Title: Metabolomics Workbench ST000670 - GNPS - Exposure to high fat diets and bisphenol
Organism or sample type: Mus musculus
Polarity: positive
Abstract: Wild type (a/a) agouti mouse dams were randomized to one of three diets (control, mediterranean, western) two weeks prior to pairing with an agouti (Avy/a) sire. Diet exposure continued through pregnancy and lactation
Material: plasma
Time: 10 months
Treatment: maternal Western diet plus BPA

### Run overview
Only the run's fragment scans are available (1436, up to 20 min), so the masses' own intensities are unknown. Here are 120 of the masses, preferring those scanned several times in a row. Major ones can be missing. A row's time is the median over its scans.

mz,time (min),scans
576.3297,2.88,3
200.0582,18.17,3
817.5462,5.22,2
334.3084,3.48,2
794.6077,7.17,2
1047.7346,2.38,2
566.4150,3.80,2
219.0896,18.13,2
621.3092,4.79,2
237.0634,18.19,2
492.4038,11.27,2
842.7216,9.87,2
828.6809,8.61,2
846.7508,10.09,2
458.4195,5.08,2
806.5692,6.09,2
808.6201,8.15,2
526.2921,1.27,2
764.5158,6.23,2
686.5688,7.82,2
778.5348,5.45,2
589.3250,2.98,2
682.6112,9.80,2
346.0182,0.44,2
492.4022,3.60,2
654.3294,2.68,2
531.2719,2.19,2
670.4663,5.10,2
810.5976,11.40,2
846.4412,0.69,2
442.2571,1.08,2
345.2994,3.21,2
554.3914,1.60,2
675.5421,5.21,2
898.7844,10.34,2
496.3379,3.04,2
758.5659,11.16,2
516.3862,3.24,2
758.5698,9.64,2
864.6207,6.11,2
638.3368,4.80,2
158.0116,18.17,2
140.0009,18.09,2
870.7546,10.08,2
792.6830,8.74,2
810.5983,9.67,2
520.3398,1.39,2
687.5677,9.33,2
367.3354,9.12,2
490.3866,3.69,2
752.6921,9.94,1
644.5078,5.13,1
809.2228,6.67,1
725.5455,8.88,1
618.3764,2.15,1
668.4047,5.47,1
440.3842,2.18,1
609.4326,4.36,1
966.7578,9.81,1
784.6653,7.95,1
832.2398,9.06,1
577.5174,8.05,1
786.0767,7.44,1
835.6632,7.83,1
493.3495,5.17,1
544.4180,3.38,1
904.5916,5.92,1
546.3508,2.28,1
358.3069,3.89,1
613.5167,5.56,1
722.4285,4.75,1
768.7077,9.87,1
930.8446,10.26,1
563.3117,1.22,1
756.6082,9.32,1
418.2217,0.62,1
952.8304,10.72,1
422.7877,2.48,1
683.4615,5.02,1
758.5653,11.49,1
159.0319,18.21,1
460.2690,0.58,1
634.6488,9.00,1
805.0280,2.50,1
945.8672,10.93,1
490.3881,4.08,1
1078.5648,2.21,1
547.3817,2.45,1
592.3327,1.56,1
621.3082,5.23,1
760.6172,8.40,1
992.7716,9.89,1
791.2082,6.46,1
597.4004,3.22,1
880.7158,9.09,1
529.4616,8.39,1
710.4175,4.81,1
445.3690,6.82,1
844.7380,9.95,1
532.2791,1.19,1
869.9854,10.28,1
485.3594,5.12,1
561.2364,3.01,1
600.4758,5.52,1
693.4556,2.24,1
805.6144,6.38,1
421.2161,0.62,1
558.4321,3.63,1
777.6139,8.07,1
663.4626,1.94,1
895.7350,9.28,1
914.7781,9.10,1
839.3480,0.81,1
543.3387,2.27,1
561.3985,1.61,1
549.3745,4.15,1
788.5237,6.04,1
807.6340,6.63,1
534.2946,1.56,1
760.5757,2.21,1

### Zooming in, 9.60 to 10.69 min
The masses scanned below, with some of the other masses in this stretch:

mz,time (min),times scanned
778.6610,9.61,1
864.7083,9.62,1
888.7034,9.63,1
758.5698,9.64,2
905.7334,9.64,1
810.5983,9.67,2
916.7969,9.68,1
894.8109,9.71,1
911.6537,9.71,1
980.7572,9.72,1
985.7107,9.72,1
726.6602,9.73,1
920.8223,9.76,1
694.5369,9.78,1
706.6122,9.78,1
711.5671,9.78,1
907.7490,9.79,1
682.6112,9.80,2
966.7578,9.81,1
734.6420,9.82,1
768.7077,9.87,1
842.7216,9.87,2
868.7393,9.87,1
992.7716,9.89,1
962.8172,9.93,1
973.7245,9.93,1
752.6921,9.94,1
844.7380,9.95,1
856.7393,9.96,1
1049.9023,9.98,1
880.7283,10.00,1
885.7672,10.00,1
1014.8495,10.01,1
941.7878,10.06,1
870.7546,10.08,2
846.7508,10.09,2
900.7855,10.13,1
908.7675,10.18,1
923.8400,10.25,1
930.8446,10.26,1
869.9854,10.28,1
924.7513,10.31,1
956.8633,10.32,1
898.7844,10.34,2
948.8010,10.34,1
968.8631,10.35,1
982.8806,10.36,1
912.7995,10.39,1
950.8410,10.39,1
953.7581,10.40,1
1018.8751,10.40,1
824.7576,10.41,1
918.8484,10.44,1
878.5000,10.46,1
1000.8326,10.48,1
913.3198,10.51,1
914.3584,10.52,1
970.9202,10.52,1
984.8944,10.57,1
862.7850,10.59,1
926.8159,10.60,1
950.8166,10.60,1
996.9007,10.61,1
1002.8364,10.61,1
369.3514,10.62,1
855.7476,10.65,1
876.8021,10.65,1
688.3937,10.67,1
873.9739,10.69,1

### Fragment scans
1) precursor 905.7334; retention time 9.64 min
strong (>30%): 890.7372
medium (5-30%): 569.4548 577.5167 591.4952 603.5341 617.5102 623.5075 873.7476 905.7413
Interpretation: Tentative composition C57H97N2O6+. Another ion of the same compound would help confirm this.

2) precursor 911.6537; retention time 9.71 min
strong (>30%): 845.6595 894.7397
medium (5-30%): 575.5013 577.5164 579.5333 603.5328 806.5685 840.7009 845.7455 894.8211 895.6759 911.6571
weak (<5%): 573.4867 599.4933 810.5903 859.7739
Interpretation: Tentative composition C57H92KO6+. Another ion of the same compound would help confirm this.

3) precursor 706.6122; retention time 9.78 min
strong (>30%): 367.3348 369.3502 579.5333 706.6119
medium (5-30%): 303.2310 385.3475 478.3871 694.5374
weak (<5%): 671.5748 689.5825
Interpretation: Ion formula C47H80NO3+; adduct and structure open. (p = 1.00). Likely class: Steroids and steroid derivatives.
Peak assignments:
  303.2310 C20H31O2+
  367.3348 C27H43+
  369.3502 C27H45+
  385.3475 C27H45O+
  579.5333 C40H69NO+•
  671.5748 C47H75O2+ (loss of H2O + NH3)
  689.5825 C47H77O3+ (loss of NH3)
  706.6119 precursor

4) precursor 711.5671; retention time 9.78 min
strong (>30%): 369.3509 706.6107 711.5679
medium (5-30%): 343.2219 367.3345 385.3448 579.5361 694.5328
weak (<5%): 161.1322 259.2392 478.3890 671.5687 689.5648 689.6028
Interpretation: Likely the lipid CE 20:4;O (C47H76O3, [M+Na]+). (p = 0.80).
Peak assignments:
  161.1322 C12H17+
  343.2219 C20H32NaO3+
  369.3509 C27H45+
  711.5679 precursor

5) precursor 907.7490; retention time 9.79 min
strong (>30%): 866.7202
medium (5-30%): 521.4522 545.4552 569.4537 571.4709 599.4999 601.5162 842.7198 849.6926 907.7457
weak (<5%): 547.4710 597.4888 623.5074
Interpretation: Ion formula C57H99N2O6+; adduct and structure open. Another ion of the same compound would help confirm this. (p = 0.94).
Peak assignments:
  521.4522 C28H61N2O6+
  545.4552 C35H61O4+
  547.4710 C35H63O4+
  571.4709 C37H63O4+
  597.4888 C39H65O4+
  842.7198 C53H96NO6+ (loss of C4H3N)
  849.6926 C55H93O6+ (loss of C2H6N2)
  866.7202 C55H96NO6+ (loss of C2H3N)
  907.7457 precursor

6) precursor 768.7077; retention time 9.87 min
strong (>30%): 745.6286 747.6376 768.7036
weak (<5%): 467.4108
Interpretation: Tentative composition C47H94NO6+. Some main peaks are unassigned, so the spectrum may be mixed.

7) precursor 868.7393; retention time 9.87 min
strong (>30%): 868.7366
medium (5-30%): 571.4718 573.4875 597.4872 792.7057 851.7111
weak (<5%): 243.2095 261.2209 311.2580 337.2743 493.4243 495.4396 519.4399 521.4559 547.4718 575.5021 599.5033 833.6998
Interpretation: Ion formula C55H98NO6+; adduct and structure open. (p = 1.00). Likely class: Glycerolipids.
Peak assignments:
  243.2095 C18H27+
  261.2209 C18H29O+
  311.2580 C19H35O3+
  337.2743 C21H37O3+
  493.4243 C31H57O4+
  495.4396 C31H59O4+
  519.4399 C33H59O4+
  521.4559 C33H61O4+
  547.4718 C35H63O4+
  571.4718 C37H63O4+
  573.4875 C37H65O4+
  575.5021 C37H67O4+
  597.4872 C39H65O4+
  599.5033 C39H67O4+
  792.7057 C49H94NO6+ (loss of C6H4)
  833.6998 C55H93O5+ (loss of H2O + NH3)
  851.7111 C55H95O6+ (loss of NH3)
  868.7366 precursor

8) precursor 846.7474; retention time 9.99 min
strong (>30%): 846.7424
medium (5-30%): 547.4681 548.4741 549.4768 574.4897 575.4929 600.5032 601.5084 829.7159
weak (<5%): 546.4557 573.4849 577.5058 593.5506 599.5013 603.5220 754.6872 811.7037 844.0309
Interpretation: Tentative composition C53H98NO6+. What was isolated is the M+2 isotope of that ion.

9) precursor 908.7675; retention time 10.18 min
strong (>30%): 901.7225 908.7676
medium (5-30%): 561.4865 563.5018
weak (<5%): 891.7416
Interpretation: Ion formula C58H102NO6+; adduct and structure open.

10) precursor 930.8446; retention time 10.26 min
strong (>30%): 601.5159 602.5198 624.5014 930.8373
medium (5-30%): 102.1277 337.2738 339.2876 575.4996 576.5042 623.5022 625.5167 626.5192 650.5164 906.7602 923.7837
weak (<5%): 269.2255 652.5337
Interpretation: Tentative composition C59H112NO6+.

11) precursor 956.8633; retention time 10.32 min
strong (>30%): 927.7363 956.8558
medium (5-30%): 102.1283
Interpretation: Tentative composition C61H114NO6+. Some main peaks are unassigned, so the spectrum may be mixed.

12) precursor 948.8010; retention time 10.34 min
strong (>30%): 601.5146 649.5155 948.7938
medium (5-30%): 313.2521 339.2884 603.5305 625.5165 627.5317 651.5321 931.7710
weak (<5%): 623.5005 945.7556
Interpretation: Lipid: TG 58:8 (C61H102O6, [M+NH4]+). Only the total of carbons and double bonds is known.
Peak assignments:
  313.2521 C22H33O+
  339.2884 C21H39O3+
  603.5305 C39H71O4+
  623.5005 C41H67O4+
  625.5165 C41H69O4+
  627.5317 C41H71O4+
  649.5155 C43H69O4+
  651.5321 C43H71O4+
  931.7710 C61H103O6+ (loss of NH3)
  948.7938 precursor

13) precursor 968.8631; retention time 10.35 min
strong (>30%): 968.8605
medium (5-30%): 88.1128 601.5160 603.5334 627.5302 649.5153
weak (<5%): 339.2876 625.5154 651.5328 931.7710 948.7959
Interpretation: Tentative composition C62H114NO6+. (p = 0.81).
Peak assignments:
  339.2876 C21H39O3+
  601.5160 C39H69O4+
  603.5334 C39H71O4+
  625.5154 C41H69O4+
  627.5302 C41H71O4+
  968.8605 precursor

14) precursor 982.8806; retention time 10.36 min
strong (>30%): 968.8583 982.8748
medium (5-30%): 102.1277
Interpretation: Tentative composition C63H116NO6+. This scan alone may not settle the call. (p = 0.84).
Peak assignments:
  968.8583 C62H114NO6+ (loss of CH2)
  982.8748 precursor

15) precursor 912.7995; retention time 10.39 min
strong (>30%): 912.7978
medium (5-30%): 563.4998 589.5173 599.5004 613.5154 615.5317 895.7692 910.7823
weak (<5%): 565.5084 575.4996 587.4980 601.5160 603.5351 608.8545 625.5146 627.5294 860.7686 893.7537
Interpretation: Ion formula C58H106NO6+; adduct and structure open. (p = 0.97). Likely class: Glycerolipids.
Peak assignments:
  563.4998 C36H67O4+
  575.4996 C37H67O4+
  589.5173 C38H69O4+
  599.5004 C39H67O4+
  601.5160 C39H69O4+
  603.5351 C39H71O4+
  613.5154 C40H69O4+
  615.5317 C40H71O4+
  625.5146 C41H69O4+
  860.7686 C54H102NO6+ (loss of C4H4)
  895.7692 C58H103O6+ (loss of NH3)
  912.7978 precursor

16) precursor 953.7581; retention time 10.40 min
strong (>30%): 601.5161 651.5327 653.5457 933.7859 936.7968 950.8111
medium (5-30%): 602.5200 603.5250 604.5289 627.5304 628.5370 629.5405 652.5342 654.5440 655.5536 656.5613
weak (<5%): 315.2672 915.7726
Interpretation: Elutes with scan 12, and together they fit one molecule, C61H102O6, as [M+NH4]+ there and [M+Na]+ here. That would make the ion C61H102NaO6+.

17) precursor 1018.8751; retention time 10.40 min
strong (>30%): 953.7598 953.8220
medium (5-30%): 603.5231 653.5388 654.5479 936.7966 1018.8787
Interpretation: Tentative composition C66H116NO6+. This scan alone may not settle the call. Some main peaks are unassigned, so the spectrum may be mixed.

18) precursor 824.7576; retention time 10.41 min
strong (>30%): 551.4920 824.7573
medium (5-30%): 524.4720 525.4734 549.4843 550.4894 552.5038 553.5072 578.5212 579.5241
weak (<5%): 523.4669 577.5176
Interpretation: Tentative composition C51H100NO6+. What was isolated is the M+2 isotope of that ion.

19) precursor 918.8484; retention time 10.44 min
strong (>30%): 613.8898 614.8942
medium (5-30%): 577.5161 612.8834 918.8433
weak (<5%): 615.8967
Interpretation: Ion formula C58H112NO6+; adduct and structure open. This scan alone may not settle the call. Some main peaks are unassigned, so the spectrum may be mixed.

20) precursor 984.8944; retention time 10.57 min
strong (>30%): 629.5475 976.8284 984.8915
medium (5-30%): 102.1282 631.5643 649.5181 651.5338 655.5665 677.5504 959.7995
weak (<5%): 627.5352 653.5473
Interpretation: Tentative composition C63H118NO6+. Some main peaks are unassigned, so the spectrum may be mixed.

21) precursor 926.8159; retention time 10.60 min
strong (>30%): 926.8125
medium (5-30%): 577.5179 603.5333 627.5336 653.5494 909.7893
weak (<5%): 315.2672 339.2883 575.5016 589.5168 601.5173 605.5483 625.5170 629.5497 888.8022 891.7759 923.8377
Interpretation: Lipid: TG 56:5 (C59H104O6, [M+NH4]+).
Peak assignments:
  315.2672 C22H35O+
  339.2883 C21H39O3+
  575.5016 C37H67O4+
  577.5179 C37H69O4+
  589.5168 C38H69O4+
  601.5173 C39H69O4+
  603.5333 C39H71O4+
  605.5483 C39H73O4+
  625.5170 C41H69O4+
  627.5336 C41H71O4+
  629.5497 C41H73O4+
  653.5494 C43H73O4+
  888.8022 C56H106NO6+ (loss of C3H2)
  891.7759 C59H103O5+ (loss of H2O + NH3)
  909.7893 C59H105O6+ (loss of NH3)
  926.8125 precursor

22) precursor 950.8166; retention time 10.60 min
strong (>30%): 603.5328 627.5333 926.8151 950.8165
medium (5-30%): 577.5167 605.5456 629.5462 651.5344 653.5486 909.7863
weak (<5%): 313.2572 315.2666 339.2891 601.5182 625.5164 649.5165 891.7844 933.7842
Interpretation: Tentative composition C61H108NO6+. (p = 0.77). Likely class: Glycerolipids.
Peak assignments:
  315.2666 C22H35O+
  339.2891 C21H39O3+
  577.5167 C37H69O4+
  601.5182 C39H69O4+
  603.5328 C39H71O4+
  625.5164 C41H69O4+
  627.5333 C41H71O4+
  629.5462 C41H73O4+
  649.5165 C43H69O4+
  651.5344 C43H71O4+
  653.5486 C43H73O4+
  909.7863 C59H105O6+ (loss of C2H3N)
  933.7842 C61H105O6+ (loss of NH3)
  950.8165 precursor

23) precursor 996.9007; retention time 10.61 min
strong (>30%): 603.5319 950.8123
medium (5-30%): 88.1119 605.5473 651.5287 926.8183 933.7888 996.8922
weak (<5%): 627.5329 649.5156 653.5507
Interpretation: Tentative composition C64H118NO6+. Some main peaks are unassigned, so the spectrum may be mixed.

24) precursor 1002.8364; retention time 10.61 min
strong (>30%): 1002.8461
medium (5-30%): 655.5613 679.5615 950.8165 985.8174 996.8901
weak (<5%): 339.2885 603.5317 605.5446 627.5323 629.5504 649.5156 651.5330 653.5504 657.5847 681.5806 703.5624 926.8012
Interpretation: Tentative composition C65H110NO6+. What was isolated is the M+2 isotope of that ion. (p = 0.81)

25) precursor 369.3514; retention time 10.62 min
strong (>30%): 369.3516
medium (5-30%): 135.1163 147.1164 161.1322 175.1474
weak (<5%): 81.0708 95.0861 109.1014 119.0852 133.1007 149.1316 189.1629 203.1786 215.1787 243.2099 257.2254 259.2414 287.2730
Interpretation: Ion formula C27H45+; adduct and structure open. (p = 1.00). Likely class: Steroids and steroid derivatives.
Peak assignments:
  95.0861 C7H11+
  109.1014 C8H13+
  119.0852 C9H11+
  133.1007 C10H13+
  135.1163 C10H15+
  147.1164 C11H15+
  149.1316 C11H17+
  161.1322 C12H17+
  175.1474 C13H19+
  189.1629 C14H21+
  203.1786 C15H23+
  215.1787 C16H23+
  243.2099 C18H27+
  257.2254 C19H29+
  259.2414 C19H31+
  287.2730 C21H35+ (loss of C6H10)
  369.3516 precursor

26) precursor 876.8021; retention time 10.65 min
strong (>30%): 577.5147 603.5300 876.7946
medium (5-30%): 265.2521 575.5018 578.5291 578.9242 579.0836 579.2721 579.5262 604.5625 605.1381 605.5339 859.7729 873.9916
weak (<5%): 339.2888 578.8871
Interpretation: triacylglycerol; TG 52:2; C55H102O6; [M+NH4]+.
Peak assignments:
  265.2521 C18H33O+
  339.2888 C21H39O3+
  575.5018 C37H67O4+
  604.5625 C39H74NO3+
  859.7729 C55H103O6+ (loss of NH3)
  876.7946 precursor

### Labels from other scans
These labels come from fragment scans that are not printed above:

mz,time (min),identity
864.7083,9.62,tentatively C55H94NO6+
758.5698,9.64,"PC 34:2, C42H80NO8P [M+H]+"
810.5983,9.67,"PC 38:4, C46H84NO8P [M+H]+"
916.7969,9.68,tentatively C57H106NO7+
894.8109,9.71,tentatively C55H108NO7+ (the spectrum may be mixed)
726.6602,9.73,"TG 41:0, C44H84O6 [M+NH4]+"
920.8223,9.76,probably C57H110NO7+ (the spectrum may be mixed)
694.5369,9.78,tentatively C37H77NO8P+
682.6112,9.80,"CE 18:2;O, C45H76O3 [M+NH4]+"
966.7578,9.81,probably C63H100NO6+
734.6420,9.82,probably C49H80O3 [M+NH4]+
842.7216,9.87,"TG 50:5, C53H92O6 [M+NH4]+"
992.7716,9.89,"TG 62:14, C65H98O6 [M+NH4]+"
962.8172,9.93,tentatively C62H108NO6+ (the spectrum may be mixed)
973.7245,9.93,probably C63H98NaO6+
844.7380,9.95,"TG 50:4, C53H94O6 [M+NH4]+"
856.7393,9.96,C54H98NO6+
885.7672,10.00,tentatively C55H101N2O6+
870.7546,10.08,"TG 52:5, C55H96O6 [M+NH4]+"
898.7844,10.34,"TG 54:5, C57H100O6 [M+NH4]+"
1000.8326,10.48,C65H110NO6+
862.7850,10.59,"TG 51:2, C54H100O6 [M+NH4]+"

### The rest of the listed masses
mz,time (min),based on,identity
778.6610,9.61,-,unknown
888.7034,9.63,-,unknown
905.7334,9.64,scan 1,tentatively C57H97N2O6+
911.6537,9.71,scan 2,tentatively C57H92KO6+
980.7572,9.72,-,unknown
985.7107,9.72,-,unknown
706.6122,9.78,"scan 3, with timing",probably [M+NH4]+ of the molecule that gives 711.5671 (likely CE 20:4;O)
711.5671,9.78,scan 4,"likely CE 20:4;O, C47H76O3 [M+Na]+"
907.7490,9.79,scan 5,probably C57H99N2O6+
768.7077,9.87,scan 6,tentatively C47H94NO6+ (the spectrum may be mixed)
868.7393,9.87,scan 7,C55H98NO6+
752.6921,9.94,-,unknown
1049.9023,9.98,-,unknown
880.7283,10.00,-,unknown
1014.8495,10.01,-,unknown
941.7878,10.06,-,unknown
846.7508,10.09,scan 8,perhaps an isotope peak of C53H98NO6+
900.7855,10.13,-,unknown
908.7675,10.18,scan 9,probably C58H102NO6+
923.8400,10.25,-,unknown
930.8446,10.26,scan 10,tentatively C59H112NO6+
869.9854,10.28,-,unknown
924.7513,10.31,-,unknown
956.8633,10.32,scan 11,tentatively C61H114NO6+ (the spectrum may be mixed)
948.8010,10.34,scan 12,"TG 58:8, C61H102O6 [M+NH4]+"
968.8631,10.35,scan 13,tentatively C62H114NO6+
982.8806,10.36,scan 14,tentatively C63H116NO6+
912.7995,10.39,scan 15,C58H106NO6+
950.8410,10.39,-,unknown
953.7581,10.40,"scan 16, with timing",probably [M+Na]+ of the molecule that gives 948.8010 (TG 58:8)
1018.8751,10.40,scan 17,tentatively C66H116NO6+ (the spectrum may be mixed)
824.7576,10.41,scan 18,perhaps an isotope peak of C51H100NO6+
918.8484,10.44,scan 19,probably C58H112NO6+ (the spectrum may be mixed)
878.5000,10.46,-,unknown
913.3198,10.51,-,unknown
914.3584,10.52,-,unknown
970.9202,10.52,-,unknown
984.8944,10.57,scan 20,tentatively C63H118NO6+ (the spectrum may be mixed)
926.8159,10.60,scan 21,"TG 56:5, C59H104O6 [M+NH4]+"
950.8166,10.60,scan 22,tentatively C61H108NO6+
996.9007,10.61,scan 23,tentatively C64H118NO6+ (the spectrum may be mixed)
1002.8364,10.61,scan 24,perhaps an isotope peak of C65H110NO6+
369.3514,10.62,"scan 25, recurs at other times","C27H45+ (perhaps background, or a peak's tail)"
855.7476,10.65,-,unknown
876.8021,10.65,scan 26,"TG 52:2, C55H102O6 [M+NH4]+"
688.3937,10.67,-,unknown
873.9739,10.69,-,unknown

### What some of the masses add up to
- At 9.78 min, 2 masses probably come from one molecule, likely CE 20:4;O (C47H76O3): 711.5671 [M+Na]+ and 706.6122 [M+NH4]+.
- At 10.34 min, 2 masses probably come from one molecule, TG 58:8 (C61H102O6): 948.8010 [M+NH4]+ and 953.7581 [M+Na]+.